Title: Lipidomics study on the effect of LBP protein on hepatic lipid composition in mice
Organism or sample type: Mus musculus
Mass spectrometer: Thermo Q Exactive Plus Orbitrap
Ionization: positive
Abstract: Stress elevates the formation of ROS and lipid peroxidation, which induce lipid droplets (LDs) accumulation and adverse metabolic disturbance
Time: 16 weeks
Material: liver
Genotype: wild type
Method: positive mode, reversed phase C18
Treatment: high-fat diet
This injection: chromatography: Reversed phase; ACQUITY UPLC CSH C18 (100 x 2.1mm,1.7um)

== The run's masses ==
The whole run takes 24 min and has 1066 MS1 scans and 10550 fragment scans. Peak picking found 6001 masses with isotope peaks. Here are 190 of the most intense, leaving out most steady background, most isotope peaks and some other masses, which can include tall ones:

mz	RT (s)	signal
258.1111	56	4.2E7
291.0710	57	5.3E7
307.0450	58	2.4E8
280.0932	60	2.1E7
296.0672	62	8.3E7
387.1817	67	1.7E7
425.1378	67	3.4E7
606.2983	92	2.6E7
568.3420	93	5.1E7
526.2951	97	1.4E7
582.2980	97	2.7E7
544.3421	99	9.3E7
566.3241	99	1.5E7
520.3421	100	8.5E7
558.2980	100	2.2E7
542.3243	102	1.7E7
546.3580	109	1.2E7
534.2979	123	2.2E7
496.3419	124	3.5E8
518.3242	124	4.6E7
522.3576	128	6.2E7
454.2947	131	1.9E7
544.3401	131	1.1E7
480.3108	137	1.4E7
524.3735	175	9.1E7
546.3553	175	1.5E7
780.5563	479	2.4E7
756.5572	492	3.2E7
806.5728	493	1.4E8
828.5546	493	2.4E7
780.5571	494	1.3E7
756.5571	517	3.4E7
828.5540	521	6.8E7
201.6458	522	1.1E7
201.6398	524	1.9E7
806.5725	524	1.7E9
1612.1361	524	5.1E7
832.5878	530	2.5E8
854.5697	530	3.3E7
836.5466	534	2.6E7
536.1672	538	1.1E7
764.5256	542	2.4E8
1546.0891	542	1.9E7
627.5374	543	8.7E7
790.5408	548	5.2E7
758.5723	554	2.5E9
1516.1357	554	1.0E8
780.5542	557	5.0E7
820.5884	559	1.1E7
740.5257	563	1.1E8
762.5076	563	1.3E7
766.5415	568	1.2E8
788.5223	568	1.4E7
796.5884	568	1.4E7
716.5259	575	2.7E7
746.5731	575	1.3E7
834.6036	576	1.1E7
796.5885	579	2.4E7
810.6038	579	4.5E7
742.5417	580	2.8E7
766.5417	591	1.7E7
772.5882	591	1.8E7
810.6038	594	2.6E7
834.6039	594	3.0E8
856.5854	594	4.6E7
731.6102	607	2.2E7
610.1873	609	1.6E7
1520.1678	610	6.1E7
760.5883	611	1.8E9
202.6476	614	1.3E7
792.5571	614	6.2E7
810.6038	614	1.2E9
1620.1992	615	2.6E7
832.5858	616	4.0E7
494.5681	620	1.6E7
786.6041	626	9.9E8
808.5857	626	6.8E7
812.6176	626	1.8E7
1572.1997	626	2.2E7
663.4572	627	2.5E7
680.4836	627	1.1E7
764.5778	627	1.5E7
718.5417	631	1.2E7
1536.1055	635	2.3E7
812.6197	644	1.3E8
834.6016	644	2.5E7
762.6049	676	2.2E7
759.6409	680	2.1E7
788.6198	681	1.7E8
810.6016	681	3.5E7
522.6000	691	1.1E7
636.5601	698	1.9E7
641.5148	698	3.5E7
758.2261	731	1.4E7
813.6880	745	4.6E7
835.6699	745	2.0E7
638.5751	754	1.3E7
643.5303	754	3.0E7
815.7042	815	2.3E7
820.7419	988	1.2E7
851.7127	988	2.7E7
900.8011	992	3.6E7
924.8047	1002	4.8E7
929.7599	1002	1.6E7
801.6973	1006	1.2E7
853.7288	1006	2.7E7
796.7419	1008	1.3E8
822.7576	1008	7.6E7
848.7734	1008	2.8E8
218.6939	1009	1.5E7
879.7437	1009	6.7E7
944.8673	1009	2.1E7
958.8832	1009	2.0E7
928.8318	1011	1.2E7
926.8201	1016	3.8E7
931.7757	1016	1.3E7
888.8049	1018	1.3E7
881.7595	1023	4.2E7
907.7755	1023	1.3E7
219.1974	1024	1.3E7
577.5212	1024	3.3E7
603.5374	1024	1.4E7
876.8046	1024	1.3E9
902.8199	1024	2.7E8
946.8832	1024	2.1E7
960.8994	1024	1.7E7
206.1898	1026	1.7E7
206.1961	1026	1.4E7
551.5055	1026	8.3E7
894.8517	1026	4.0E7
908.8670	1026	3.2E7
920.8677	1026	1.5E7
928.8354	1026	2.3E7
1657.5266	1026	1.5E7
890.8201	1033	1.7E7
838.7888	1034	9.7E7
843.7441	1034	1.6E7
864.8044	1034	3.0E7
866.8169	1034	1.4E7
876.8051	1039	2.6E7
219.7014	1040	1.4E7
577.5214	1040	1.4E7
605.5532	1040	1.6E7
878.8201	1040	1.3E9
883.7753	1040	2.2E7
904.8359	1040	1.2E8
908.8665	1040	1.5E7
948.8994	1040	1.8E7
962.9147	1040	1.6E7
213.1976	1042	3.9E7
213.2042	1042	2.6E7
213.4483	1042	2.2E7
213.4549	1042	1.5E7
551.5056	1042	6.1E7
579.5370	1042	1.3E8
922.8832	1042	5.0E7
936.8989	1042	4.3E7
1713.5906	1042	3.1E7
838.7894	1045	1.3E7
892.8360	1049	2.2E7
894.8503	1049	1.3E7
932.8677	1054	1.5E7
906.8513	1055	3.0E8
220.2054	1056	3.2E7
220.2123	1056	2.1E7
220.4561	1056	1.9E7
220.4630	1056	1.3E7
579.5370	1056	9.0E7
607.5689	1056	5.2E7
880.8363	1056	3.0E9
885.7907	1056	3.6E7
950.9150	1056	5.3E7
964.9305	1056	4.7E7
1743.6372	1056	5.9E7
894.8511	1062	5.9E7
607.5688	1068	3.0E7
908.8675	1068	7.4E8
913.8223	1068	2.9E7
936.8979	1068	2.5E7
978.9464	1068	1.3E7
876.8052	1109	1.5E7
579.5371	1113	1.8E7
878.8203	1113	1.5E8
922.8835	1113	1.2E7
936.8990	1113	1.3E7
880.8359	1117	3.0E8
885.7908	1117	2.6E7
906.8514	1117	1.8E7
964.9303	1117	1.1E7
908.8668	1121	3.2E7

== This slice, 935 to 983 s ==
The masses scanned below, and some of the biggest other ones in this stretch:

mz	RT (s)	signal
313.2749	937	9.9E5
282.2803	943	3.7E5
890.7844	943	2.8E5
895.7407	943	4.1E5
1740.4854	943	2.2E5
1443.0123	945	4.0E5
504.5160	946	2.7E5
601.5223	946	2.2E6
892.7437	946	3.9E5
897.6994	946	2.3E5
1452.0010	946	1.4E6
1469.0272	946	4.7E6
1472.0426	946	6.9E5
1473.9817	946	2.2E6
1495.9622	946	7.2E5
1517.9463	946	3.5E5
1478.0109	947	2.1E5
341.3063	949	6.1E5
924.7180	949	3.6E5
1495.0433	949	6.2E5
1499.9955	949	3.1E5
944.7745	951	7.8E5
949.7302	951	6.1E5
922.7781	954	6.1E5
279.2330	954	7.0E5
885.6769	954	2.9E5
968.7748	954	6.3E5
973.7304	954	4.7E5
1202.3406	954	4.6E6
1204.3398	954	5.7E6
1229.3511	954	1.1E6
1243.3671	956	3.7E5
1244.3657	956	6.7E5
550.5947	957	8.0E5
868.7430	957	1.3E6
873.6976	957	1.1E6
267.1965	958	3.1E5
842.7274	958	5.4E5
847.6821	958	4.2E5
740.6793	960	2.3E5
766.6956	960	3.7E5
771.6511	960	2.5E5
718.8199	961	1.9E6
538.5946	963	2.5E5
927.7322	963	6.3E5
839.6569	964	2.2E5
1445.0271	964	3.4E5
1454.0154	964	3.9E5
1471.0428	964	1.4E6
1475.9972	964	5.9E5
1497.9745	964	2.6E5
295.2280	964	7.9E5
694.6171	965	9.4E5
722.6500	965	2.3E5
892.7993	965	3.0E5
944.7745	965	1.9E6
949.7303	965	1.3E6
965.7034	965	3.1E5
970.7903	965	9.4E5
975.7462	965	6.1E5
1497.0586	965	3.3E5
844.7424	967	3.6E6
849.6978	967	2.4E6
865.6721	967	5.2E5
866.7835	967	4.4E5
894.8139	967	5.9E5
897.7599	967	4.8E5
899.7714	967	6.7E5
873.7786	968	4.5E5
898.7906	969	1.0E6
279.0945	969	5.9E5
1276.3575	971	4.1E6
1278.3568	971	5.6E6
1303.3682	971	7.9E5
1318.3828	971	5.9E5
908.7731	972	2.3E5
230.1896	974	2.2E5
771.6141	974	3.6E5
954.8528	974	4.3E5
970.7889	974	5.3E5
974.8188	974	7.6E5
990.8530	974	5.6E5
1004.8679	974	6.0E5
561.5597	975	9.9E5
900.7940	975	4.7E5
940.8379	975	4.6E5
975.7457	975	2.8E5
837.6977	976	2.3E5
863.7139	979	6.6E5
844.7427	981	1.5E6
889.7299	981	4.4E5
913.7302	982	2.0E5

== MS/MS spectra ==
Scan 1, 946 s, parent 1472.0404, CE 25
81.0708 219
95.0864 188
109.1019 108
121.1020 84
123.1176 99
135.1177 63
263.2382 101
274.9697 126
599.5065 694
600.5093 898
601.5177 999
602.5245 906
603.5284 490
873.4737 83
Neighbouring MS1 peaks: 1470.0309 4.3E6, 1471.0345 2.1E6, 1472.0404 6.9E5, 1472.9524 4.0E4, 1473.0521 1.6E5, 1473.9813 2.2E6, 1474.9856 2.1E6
Ion formula C81H150NO17P2+; adduct and structure open. What was isolated is the M+1 isotope of that ion.

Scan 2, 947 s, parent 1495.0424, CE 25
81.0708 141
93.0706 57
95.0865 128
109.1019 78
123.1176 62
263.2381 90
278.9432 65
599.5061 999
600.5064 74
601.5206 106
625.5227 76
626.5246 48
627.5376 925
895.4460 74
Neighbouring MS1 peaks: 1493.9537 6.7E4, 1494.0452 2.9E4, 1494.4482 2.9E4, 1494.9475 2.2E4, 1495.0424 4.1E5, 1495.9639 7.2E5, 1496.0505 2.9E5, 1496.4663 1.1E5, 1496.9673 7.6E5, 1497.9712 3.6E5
Ion formula probably C83H150NO17P2+. Some main peaks are unassigned, so the spectrum may be mixed.

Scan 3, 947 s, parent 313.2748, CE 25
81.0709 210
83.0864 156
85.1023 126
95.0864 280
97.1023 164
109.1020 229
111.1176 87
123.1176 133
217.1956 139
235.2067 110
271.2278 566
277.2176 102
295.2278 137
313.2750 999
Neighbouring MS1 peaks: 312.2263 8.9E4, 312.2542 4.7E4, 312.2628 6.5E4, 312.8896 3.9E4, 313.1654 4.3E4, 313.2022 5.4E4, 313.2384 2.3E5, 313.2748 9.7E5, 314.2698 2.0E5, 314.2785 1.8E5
Ion formula C19H37O3+; adduct and structure open. Possibly formed in the source. (p = 0.99).
Annotated peaks: m/z 81.0709 C6H9+; m/z 83.0864 C6H11+; m/z 85.1023 C6H13+; m/z 95.0864 C7H11+; m/z 97.1023 C7H13+; m/z 109.1020 C8H13+; m/z 111.1176 C8H15+; m/z 123.1176 C9H15+; m/z 235.2067 C16H27O+; m/z 313.2750 precursor

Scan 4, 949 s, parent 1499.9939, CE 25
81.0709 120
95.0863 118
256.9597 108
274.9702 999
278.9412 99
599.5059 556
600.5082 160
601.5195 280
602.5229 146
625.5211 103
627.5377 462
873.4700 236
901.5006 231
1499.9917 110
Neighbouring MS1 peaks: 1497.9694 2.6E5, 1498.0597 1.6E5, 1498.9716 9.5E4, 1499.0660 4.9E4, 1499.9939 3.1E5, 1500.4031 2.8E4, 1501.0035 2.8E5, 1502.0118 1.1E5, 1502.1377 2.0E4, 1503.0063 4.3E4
Ion formula probably C83H146NaO17P2+. Some main peaks are unassigned, so the spectrum may be mixed.

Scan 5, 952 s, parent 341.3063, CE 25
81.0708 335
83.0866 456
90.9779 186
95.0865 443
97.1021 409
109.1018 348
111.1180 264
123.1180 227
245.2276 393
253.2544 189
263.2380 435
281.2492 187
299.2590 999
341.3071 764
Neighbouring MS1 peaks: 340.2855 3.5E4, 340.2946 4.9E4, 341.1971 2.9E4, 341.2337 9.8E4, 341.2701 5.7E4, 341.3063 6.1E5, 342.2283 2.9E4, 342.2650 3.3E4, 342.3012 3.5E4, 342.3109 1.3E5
Likely formula C21H40O3 ([M+H]+, ion C21H41O3+). (p = 0.83).
Annotated peaks: m/z 81.0708 C6H9+; m/z 83.0866 C6H11+; m/z 95.0865 C7H11+; m/z 97.1021 C7H13+; m/z 109.1018 C8H13+; m/z 111.1180 C8H15+; m/z 123.1180 C9H15+; m/z 245.2276 C18H29+; m/z 253.2544 C17H33O+ (loss of C4H8O2); m/z 263.2380 C18H31O+; m/z 281.2492 C18H33O2+ (loss of C3H8O); m/z 341.3071 precursor

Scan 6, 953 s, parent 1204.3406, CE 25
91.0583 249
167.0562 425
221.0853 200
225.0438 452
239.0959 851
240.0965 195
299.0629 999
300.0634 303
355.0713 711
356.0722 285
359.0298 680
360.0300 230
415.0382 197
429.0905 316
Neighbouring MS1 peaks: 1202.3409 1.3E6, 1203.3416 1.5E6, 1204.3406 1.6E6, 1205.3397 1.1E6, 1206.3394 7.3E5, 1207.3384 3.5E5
Likely siloxane background ion. (p = 0.95)

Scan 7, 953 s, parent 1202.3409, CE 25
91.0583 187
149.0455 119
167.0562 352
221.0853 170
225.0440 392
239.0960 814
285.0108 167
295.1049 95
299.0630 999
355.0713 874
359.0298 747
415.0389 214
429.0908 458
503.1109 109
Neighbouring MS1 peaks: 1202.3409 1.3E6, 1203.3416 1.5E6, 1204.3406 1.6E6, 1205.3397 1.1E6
Likely siloxane background ion. (p = 0.95)

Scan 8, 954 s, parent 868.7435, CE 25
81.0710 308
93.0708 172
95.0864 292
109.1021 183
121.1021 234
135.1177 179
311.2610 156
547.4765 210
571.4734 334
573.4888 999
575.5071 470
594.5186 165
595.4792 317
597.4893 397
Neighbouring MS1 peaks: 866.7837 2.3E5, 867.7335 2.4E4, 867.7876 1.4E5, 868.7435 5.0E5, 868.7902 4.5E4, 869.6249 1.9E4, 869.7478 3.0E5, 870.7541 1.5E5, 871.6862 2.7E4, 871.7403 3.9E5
triacylglycerol; TG 52:6; C55H94O6; [M+NH4]+.
Annotated peaks: m/z 81.0710 C6H9+; m/z 93.0708 C7H9+; m/z 95.0864 C7H11+; m/z 109.1021 C8H13+; m/z 121.1021 C9H13+; m/z 135.1177 C10H15+; m/z 311.2610 C19H35O3+; m/z 547.4765 C35H63O4+; m/z 575.5071 C37H67O4+; m/z 595.4792 C39H63O4+

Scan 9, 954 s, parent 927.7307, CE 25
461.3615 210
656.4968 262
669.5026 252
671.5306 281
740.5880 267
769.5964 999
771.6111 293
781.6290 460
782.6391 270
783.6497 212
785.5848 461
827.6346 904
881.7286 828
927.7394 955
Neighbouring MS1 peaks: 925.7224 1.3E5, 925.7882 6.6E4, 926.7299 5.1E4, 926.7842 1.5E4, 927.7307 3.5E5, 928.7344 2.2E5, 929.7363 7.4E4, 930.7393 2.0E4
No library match. No formula scored well. Precursor loses CH2O2 to 881.7286.

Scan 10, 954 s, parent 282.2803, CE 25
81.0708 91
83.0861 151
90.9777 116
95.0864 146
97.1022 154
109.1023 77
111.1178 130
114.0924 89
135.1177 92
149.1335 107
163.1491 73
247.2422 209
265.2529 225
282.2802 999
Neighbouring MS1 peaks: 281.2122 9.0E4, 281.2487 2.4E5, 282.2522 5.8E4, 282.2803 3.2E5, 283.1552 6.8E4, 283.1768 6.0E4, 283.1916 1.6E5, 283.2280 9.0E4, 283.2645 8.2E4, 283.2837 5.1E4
Ion formula C18H36NO+; adduct and structure open. (p = 1.00). Class: Fatty Acyls.
Annotated peaks: m/z 81.0708 C6H9+; m/z 83.0861 C6H11+; m/z 95.0864 C7H11+; m/z 97.1022 C7H13+; m/z 109.1023 C8H13+; m/z 111.1178 C8H15+; m/z 114.0924 C6H12NO+; m/z 135.1177 C10H15+; m/z 149.1335 C11H17+; m/z 282.2802 precursor

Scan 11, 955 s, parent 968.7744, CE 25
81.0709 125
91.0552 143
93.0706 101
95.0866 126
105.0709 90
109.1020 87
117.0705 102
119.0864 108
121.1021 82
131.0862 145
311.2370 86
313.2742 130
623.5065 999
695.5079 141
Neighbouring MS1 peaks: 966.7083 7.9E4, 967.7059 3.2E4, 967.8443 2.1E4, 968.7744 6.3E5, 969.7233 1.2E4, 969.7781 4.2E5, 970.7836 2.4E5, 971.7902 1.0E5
Lipid: TG 60:12 (C63H98O6, [M+NH4]+). Only the total of carbons and double bonds is known.
Annotated peaks: m/z 81.0709 C6H9+; m/z 91.0552 C7H7+; m/z 93.0706 C7H9+; m/z 95.0866 C7H11+; m/z 105.0709 C8H9+; m/z 109.1020 C8H13+; m/z 117.0705 C9H9+; m/z 119.0864 C9H11+; m/z 121.1021 C9H13+; m/z 131.0862 C10H11+; m/z 623.5065 C41H67O4+; m/z 695.5079 C47H67O4+

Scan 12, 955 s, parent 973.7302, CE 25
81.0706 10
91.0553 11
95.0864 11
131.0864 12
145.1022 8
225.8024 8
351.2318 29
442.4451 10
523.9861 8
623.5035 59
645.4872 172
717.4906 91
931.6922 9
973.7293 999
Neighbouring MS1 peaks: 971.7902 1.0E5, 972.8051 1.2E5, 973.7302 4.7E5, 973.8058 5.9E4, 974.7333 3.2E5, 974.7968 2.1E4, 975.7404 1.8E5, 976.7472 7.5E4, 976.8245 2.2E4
Appears at about the same time as scan 11, and the two masses fit one molecule, C63H98O6, as [M+NH4]+ there and [M+Na]+ here. The ion is then C63H98NaO6+.
Annotated peaks: m/z 81.0706 C6H9+; m/z 91.0553 C7H7+; m/z 95.0864 C7H11+; m/z 131.0864 C10H11+; m/z 145.1022 C11H13+; m/z 351.2318 C22H32NaO2+; m/z 623.5035 C39H68NaO4+; m/z 717.4906 C47H66NaO4+; m/z 973.7293 precursor

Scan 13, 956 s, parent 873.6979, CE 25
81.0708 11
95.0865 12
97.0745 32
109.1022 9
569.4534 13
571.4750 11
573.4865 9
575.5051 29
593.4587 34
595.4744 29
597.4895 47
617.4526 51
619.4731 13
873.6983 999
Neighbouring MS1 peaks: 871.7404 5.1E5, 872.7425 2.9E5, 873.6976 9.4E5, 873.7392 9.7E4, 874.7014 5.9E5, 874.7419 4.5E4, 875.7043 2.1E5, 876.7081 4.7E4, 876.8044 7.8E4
Elutes with scan 8, and together they fit one molecule, C55H94O6, as [M+NH4]+ there and [M+Na]+ here. That would make the ion C55H94NaO6+.
Annotated peaks: m/z 81.0708 C6H9+; m/z 95.0865 C7H11+; m/z 109.1022 C8H13+; m/z 575.5051 C35H68NaO4+; m/z 593.4587 C37H62NaO4+; m/z 595.4744 C37H64NaO4+; m/z 597.4895 C37H66NaO4+; m/z 619.4731 C39H64NaO4+; m/z 873.6983 precursor

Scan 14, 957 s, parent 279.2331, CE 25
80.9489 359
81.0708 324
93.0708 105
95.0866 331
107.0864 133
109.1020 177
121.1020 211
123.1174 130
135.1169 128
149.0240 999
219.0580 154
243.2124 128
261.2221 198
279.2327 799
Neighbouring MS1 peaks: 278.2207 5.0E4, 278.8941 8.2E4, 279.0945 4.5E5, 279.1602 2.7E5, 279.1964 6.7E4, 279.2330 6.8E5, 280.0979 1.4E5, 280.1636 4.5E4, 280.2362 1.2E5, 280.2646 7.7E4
Ion formula C18H31O2+; adduct and structure open. The spectrum may be mixed.

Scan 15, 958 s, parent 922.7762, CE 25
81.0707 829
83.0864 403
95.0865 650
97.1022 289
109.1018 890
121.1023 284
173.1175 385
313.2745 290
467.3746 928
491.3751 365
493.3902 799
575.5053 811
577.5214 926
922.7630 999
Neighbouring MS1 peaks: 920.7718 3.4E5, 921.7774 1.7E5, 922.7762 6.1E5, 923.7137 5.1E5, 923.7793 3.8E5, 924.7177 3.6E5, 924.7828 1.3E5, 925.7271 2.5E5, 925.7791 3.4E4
Ion formula probably C59H102NO6+. What was isolated is the M+2 isotope of that ion. (p = 0.74)

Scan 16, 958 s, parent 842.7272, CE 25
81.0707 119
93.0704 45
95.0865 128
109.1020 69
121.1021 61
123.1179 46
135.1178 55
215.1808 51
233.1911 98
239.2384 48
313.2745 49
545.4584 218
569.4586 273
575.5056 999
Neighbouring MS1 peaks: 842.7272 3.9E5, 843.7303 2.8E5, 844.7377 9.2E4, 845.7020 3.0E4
triacylglycerol; TG 50:5; C53H92O6; [M+NH4]+.
Annotated peaks: m/z 81.0707 C6H9+; m/z 93.0704 C7H9+; m/z 95.0865 C7H11+; m/z 109.1020 C8H13+; m/z 121.1021 C9H13+; m/z 123.1179 C9H15+; m/z 135.1178 C10H15+; m/z 215.1808 C16H23+; m/z 233.1911 C16H25O+; m/z 239.2384 C16H31O+

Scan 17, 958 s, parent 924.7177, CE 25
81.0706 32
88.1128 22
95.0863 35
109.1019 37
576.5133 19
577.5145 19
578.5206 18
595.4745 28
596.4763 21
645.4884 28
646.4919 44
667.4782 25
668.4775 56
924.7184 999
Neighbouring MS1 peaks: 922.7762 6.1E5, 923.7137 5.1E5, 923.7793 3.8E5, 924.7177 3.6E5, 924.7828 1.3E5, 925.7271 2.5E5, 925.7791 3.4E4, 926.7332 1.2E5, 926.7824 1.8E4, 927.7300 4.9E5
Ion formula C59H96NaO6+; adduct and structure open. What was isolated is the M+1 isotope of that ion.

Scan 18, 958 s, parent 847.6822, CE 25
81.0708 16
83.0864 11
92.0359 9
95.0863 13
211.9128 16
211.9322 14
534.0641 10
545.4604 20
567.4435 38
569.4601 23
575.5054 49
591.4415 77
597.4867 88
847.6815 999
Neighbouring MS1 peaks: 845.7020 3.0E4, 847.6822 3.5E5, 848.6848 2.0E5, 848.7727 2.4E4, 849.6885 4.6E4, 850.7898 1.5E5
Elutes with scan 16, and together they fit one molecule, C53H92O6, as [M+NH4]+ there and [M+Na]+ here. So this ion is probably C53H92NaO6+.
Annotated peaks: m/z 81.0708 C6H9+; m/z 83.0864 C6H11+; m/z 95.0863 C7H11+; m/z 575.5054 C35H68NaO4+; m/z 591.4415 C37H60NaO4+; m/z 847.6815 precursor

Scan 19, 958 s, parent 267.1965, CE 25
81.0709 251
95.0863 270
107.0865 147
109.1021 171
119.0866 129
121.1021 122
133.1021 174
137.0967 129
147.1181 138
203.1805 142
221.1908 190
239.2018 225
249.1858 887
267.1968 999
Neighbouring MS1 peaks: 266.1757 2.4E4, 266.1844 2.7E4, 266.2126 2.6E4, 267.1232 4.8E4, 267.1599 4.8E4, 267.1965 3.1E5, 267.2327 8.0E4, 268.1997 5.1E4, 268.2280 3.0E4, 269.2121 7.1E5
Ion formula C16H27O3+; adduct and structure open. (p = 1.00).
Annotated peaks: m/z 81.0709 C6H9+; m/z 95.0863 C7H11+; m/z 107.0865 C8H11+; m/z 109.1021 C8H13+; m/z 119.0866 C9H11+; m/z 121.1021 C9H13+; m/z 133.1021 C10H13+; m/z 137.0967 C9H13O+; m/z 147.1181 C11H15+; m/z 203.1805 C15H23+ (loss of CH2O2 + H2O); m/z 221.1908 C15H25O+ (loss of CH2O2); m/z 239.2018 C15H27O2+ (loss of CO); m/z 267.1968 precursor

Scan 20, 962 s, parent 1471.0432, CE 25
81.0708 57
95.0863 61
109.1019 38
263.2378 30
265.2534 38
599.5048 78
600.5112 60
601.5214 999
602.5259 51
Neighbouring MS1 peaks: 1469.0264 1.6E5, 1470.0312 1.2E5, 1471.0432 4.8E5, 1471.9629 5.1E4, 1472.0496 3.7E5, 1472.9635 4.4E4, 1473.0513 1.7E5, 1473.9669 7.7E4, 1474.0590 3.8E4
Ion formula C81H150NO17P2+; adduct and structure open. Some main peaks are unassigned, so the spectrum may be mixed.

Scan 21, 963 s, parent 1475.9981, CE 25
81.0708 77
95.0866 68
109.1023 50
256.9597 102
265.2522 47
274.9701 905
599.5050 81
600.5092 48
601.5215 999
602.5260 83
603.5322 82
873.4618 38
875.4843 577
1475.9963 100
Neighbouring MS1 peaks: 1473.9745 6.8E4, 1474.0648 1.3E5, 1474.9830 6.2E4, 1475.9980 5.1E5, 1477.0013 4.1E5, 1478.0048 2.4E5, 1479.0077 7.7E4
Elutes with scan 20, and the two masses fit one molecule, C81H146O17P2, as [M+NH4]+ there and [M+Na]+ here. So this ion is probably C81H146NaO17P2+.

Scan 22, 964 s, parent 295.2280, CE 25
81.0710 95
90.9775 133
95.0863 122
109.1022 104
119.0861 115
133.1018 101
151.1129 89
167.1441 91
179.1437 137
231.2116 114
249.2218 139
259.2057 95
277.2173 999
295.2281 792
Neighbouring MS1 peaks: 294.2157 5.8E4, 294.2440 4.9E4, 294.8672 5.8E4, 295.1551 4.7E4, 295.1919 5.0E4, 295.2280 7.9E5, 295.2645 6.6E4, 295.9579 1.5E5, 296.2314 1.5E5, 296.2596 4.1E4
Ion formula C18H31O3+; adduct and structure open.

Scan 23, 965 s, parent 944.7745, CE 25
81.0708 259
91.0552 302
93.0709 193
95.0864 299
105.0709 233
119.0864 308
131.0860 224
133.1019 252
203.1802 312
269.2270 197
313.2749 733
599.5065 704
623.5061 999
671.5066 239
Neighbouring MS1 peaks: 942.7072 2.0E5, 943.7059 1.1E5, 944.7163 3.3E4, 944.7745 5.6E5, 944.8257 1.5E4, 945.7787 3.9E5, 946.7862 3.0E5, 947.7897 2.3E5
Ion formula probably C61H102NO6+.
Annotated peaks: m/z 81.0708 C6H9+; m/z 91.0552 C7H7+; m/z 93.0709 C7H9+; m/z 95.0864 C7H11+; m/z 105.0709 C8H9+; m/z 119.0864 C9H11+; m/z 131.0860 C10H11+; m/z 133.1019 C10H13+; m/z 203.1802 C15H23+; m/z 599.5065 C39H67O4+; m/z 623.5061 C41H67O4+; m/z 671.5066 C45H67O4+

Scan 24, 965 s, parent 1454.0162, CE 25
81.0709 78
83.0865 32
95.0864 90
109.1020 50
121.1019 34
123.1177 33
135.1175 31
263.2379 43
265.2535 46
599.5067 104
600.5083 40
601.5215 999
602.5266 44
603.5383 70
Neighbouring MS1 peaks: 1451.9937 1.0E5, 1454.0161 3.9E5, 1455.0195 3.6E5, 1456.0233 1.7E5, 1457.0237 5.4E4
Elutes with scan 20, and together they fit one molecule, C81H146O17P2, as [M+NH4]+ there and [M+H]+ here. That would make the ion C81H147O17P2+.

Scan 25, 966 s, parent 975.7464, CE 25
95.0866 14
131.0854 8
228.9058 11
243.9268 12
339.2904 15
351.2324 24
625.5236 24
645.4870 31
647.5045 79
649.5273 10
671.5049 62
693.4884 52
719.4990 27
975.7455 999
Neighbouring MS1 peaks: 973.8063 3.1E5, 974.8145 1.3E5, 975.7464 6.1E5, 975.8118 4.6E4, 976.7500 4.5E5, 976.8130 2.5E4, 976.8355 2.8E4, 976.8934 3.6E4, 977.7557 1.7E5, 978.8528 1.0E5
Ion formula probably C63H100NaO6+.
Annotated peaks: m/z 95.0866 C7H11+; m/z 339.2904 C19H40NaO3+; m/z 351.2324 C22H32NaO2+; m/z 647.5045 C41H68NaO4+; m/z 671.5049 C43H68NaO4+; m/z 693.4884 C45H66NaO4+; m/z 975.7455 precursor

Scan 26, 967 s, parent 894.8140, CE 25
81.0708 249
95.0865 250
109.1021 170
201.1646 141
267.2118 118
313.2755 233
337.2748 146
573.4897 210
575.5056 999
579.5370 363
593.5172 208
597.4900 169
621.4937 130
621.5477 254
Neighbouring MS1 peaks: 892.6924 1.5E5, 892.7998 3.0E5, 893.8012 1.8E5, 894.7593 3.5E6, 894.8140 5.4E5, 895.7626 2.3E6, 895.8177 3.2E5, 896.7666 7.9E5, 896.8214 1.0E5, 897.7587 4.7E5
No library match. No formula scored well. Small ions: 109.1021 C8H13+, 95.0865 C7H11+, 81.0708 C6H9+. The spectrum may be mixed.

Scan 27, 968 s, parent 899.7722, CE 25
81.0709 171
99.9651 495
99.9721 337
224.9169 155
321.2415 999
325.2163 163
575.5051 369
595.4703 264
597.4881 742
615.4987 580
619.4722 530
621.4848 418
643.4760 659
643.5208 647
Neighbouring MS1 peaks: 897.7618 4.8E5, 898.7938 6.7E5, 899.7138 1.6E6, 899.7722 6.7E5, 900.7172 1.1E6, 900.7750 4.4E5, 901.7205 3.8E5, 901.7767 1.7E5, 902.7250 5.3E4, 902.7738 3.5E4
Ion formula probably C55H104NaO7+. The spectrum may be mixed.
Annotated peaks: m/z 81.0709 C6H9+; m/z 321.2415 C18H34NaO3+; m/z 575.5051 C35H68NaO4+; m/z 597.4881 C37H66NaO4+; m/z 615.4987 C37H68NaO5+

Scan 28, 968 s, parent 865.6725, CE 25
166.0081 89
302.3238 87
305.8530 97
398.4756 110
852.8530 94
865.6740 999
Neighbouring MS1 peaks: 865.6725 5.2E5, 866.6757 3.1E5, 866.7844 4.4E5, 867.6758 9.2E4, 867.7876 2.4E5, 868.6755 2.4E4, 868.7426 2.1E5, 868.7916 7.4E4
Ion formula C53H94KO6+; adduct and structure open. This ion alone may not settle the call.

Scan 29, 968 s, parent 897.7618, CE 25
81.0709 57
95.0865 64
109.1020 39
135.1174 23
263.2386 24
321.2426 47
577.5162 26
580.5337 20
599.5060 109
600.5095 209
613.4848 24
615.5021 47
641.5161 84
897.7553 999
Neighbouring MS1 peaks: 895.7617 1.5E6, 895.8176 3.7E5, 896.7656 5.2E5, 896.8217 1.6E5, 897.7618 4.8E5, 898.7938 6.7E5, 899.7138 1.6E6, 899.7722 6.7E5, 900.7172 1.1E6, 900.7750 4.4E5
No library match. No formula scored well. Small ions: 135.1174 C10H15+, 109.1020 C8H13+, 95.0865 C7H11+, 81.0709 C6H9+.

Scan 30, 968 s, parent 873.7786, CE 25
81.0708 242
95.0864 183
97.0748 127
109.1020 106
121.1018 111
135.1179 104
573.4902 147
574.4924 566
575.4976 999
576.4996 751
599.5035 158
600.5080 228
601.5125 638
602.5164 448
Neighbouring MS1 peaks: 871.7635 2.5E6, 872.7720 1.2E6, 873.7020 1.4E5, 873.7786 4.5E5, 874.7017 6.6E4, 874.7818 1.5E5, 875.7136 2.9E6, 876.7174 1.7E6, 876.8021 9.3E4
Ion formula C55H102NO6+; adduct and structure open. (p = 0.98) Class: Glycerolipids. What was isolated is the M+1 isotope of that ion.

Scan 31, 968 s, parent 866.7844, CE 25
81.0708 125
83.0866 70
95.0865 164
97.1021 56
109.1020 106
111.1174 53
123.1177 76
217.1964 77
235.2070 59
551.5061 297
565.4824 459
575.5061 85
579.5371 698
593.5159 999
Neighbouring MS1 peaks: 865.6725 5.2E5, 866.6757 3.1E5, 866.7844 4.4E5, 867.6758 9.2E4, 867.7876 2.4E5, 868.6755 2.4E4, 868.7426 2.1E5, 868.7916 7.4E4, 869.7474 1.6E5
Ion formula C53H104NO7+; adduct and structure open.

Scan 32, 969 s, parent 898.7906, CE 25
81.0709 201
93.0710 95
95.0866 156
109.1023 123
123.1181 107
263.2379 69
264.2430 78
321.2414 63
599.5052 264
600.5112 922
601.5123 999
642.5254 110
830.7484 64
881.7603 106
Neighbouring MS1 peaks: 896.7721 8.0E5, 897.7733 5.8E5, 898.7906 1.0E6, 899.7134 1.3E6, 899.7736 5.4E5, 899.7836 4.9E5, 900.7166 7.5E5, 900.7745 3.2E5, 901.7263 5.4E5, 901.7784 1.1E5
Ion formula probably C57H104NO6+. (p = 0.89). Class: Glycerolipids.
Annotated peaks: m/z 81.0709 C6H9+; m/z 93.0710 C7H9+; m/z 95.0866 C7H11+; m/z 109.1023 C8H13+; m/z 123.1181 C9H15+; m/z 601.5123 C38H67NO4+•; m/z 642.5254 C41H70O5+•; m/z 830.7484 C56H96NO3+

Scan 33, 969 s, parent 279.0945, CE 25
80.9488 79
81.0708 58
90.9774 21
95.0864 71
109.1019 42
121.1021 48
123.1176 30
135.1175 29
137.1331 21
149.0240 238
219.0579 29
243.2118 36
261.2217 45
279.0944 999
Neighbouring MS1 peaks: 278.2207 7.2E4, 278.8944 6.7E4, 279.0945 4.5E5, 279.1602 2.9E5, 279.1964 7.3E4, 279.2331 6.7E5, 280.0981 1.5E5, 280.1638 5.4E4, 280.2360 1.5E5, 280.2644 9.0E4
Ion formula probably C18H16OP+. This scan alone may not settle the call. The spectrum may be mixed.

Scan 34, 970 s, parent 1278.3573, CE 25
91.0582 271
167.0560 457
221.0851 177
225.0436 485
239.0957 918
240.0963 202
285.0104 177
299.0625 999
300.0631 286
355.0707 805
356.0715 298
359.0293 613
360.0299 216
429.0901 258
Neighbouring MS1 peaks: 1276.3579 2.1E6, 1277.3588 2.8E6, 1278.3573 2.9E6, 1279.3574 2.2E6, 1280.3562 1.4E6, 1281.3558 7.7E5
Likely siloxane background ion. (p = 0.95)

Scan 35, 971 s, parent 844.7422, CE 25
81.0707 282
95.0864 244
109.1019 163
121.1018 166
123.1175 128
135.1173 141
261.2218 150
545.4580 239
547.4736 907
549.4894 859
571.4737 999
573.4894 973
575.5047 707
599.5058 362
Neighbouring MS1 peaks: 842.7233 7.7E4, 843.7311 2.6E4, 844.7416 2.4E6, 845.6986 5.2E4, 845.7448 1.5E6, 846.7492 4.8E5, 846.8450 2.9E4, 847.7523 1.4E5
Elutes with scan 28, and together they fit one molecule, C53H94O6, as [M+K]+ there and [M+NH4]+ here. Lipid: TG 50:4 (C53H94O6, [M+NH4]+).
Annotated peaks: m/z 81.0707 C6H9+; m/z 95.0864 C7H11+; m/z 109.1019 C8H13+; m/z 121.1018 C9H13+; m/z 123.1175 C9H15+; m/z 135.1173 C10H15+; m/z 599.5058 C39H67O4+

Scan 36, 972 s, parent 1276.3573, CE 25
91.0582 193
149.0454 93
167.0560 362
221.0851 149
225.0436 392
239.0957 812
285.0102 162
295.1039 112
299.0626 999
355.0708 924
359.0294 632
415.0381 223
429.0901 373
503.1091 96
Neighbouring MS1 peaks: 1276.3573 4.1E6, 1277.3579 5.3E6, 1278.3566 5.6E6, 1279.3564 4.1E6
Likely siloxane background ion. (p = 0.95)

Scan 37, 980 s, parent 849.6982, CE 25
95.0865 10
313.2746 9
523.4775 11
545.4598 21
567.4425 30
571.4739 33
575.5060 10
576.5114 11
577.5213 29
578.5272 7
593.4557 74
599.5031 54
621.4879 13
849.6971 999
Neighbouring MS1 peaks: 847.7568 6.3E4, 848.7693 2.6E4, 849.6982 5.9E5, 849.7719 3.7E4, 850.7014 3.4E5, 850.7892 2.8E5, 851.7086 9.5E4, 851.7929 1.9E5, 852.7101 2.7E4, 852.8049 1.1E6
Comes out with scan 35, and together they fit one molecule, C53H94O6, as [M+NH4]+ there and [M+Na]+ here. The ion is then C53H94NaO6+.
Annotated peaks: m/z 95.0865 C7H11+; m/z 523.4775 C33H63O4+; m/z 567.4425 C35H60NaO4+; m/z 571.4739 C35H64NaO4+; m/z 577.5213 C35H70NaO4+; m/z 621.4879 C39H66NaO4+; m/z 849.6971 precursor

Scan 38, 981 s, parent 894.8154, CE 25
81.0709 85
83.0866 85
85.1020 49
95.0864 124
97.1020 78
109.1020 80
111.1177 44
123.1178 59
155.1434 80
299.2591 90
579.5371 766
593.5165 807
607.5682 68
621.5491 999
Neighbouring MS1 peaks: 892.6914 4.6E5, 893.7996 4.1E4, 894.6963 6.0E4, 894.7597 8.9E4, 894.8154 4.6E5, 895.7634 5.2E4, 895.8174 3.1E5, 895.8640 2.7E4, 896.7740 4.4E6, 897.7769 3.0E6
Ion formula probably C55H108NO7+.
Annotated peaks: m/z 81.0709 C6H9+; m/z 83.0866 C6H11+; m/z 85.1020 C6H13+; m/z 95.0864 C7H11+; m/z 97.1020 C7H13+; m/z 109.1020 C8H13+; m/z 111.1177 C8H15+; m/z 123.1178 C9H15+; m/z 155.1434 C10H19O+; m/z 579.5371 C37H71O4+; m/z 593.5165 C37H69O5+; m/z 621.5491 C39H73O5+

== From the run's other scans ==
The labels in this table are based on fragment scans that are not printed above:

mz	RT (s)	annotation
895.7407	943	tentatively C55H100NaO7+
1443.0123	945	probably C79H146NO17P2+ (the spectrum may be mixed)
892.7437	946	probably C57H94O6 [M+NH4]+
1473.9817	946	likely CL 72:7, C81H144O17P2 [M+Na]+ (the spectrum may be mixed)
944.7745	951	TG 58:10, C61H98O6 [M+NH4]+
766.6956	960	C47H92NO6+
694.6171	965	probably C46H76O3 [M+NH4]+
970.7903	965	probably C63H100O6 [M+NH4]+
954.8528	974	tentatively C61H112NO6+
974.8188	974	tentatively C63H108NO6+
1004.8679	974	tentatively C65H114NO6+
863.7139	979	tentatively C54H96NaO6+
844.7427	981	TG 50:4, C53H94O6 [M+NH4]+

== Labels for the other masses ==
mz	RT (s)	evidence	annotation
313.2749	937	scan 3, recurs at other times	C19H37O3+ (perhaps background, or a peak's tail)
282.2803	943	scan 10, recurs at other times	C18H36NO+ (perhaps background, or a peak's tail)
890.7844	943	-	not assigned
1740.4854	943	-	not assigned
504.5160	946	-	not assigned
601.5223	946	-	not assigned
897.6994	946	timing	probably [M+Na]+ of the molecule that gives 892.7437 (C57H94O6)
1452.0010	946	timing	probably [M+H]+ of the molecule that gives 1473.9817 (likely CL 72:7)
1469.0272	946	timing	probably [M+NH4]+ of the molecule that gives 1473.9817 (likely CL 72:7)
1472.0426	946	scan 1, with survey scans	probably an isotope peak of 1469.0272
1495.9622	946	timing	probably [M+2Na-H]+ of the molecule that gives 1473.9817 (likely CL 72:7)
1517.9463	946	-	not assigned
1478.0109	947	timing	probably [M+H]+ of the molecule that gives 1499.9955 (tentatively C83H146O17P2)
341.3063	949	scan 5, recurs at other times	probably C21H40O3 [M+H]+ (perhaps background, or a peak's tail)
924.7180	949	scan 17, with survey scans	probably an isotope peak of 923.7144
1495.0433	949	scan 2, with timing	probably [M+NH4]+ of the molecule that gives 1499.9955 (tentatively C83H146O17P2)
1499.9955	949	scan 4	tentatively C83H146NaO17P2+ (the spectrum may be mixed), which with 1478.0109 and 1495.0433 fits [M+Na]+ of C83H146O17P2
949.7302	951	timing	probably [M+Na]+ of the molecule that gives 944.7745 (TG 58:10)
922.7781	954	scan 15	perhaps an isotope peak of C59H102NO6+
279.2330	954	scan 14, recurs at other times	probably C18H31O2+ (the spectrum may be mixed) (perhaps background, or a peak's tail)
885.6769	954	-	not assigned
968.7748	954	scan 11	TG 60:12, C63H98O6 [M+NH4]+
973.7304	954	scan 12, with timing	probably [M+Na]+ of the molecule that gives 968.7748 (TG 60:12)
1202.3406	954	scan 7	probably a siloxane background ion
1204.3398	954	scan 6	probably a siloxane background ion
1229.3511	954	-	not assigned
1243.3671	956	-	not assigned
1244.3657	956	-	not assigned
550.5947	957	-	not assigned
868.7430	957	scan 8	TG 52:6, C55H94O6 [M+NH4]+
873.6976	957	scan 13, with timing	probably [M+Na]+ of the molecule that gives 868.7430 (TG 52:6)
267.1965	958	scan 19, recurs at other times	C16H27O3+ (perhaps background, or a peak's tail)
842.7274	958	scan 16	TG 50:5, C53H92O6 [M+NH4]+
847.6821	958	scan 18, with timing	probably [M+Na]+ of the molecule that gives 842.7274 (TG 50:5)
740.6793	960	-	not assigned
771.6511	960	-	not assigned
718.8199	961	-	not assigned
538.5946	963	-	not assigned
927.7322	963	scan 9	not assigned
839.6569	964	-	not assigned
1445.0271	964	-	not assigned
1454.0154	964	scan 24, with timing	probably [M+H]+ of the molecule that gives 1471.0428 (C81H146O17P2)
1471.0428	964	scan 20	probably C81H150NO17P2+ (the spectrum may be mixed), which with 1454.0154, 1475.9972 and 1497.9745 fits [M+NH4]+ of C81H146O17P2
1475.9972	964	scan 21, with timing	probably [M+Na]+ of the molecule that gives 1471.0428 (C81H146O17P2)
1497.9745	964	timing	probably [M+2Na-H]+ of the molecule that gives 1471.0428 (C81H146O17P2)
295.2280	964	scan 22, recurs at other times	probably C18H31O3+ (perhaps background, or a peak's tail)
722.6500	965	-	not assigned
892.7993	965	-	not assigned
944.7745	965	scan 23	tentatively C61H102NO6+, which with 949.7303 and 965.7034 fits [M+NH4]+ of C61H98O6
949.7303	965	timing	probably [M+Na]+ of the molecule that gives 944.7745 (tentatively C61H98O6)
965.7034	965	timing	probably [M+K]+ of the molecule that gives 944.7745 (tentatively C61H98O6)
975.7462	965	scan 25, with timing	probably [M+Na]+ of the molecule that gives 970.7903 (C63H100O6)
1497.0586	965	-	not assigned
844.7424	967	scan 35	TG 50:4, C53H94O6 [M+NH4]+
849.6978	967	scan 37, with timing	probably [M+Na]+ of the molecule that gives 844.7424 (TG 50:4)
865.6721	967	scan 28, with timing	probably [M+K]+ of the molecule that gives 844.7424 (TG 50:4)
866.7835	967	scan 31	probably C53H104NO7+
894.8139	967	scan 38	tentatively C55H108NO7+
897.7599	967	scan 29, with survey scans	probably an isotope peak of 894.7586
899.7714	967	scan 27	tentatively C55H104NaO7+ (the spectrum may be mixed)
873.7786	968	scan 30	perhaps an isotope peak of C55H102NO6+
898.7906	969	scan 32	tentatively C57H104NO6+
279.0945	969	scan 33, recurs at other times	tentatively C18H16OP+ (the spectrum may be mixed) (perhaps background, or a peak's tail)
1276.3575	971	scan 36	probably a siloxane background ion
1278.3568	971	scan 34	probably a siloxane background ion
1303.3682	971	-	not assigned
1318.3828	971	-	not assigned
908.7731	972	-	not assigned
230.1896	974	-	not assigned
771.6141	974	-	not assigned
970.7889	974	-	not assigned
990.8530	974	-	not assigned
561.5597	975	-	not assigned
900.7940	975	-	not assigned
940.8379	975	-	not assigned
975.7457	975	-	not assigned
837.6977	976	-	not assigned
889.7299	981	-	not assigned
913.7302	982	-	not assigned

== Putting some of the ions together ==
- At 946 s, 4 masses probably come from one molecule, likely CL 72:7 (C81H144O17P2): 1473.9817 [M+Na]+, 1452.0010 [M+H]+, 1469.0272 [M+NH4]+ and 1495.9622 [M+2Na-H]+.
- At 946 s, 2 masses probably come from one molecule, C57H94O6: 892.7437 [M+NH4]+ and 897.6994 [M+Na]+.
- At 949 s, 3 masses probably come from one molecule, C83H146O17P2: 1499.9955 [M+Na]+, 1478.0109 [M+H]+ and 1495.0433 [M+NH4]+.
- At 951 s, 2 masses probably come from one molecule, TG 58:10 (C61H98O6): 944.7745 [M+NH4]+ and 949.7302 [M+Na]+.
- At 954 s, 2 masses probably come from one molecule, TG 60:12 (C63H98O6): 968.7748 [M+NH4]+ and 973.7304 [M+Na]+.
- At 957 s, 2 masses probably come from one molecule, TG 52:6 (C55H94O6): 868.7430 [M+NH4]+ and 873.6976 [M+Na]+.
- At 958 s, 2 masses probably come from one molecule, TG 50:5 (C53H92O6): 842.7274 [M+NH4]+ and 847.6821 [M+Na]+.
- At 964 s, 4 masses probably come from one molecule, C81H146O17P2: 1471.0428 [M+NH4]+, 1454.0154 [M+H]+, 1475.9972 [M+Na]+ and 1497.9745 [M+2Na-H]+.
- At 965 s, 2 masses probably come from one molecule, C63H100O6: 970.7903 [M+NH4]+ and 975.7462 [M+Na]+.
- At 965 s, 3 masses probably come from one molecule, C61H98O6: 944.7745 [M+NH4]+, 949.7303 [M+Na]+ and 965.7034 [M+K]+.
- At 967 s, 3 masses probably come from one molecule, TG 50:4 (C53H94O6): 844.7424 [M+NH4]+, 849.6978 [M+Na]+ and 865.6721 [M+K]+.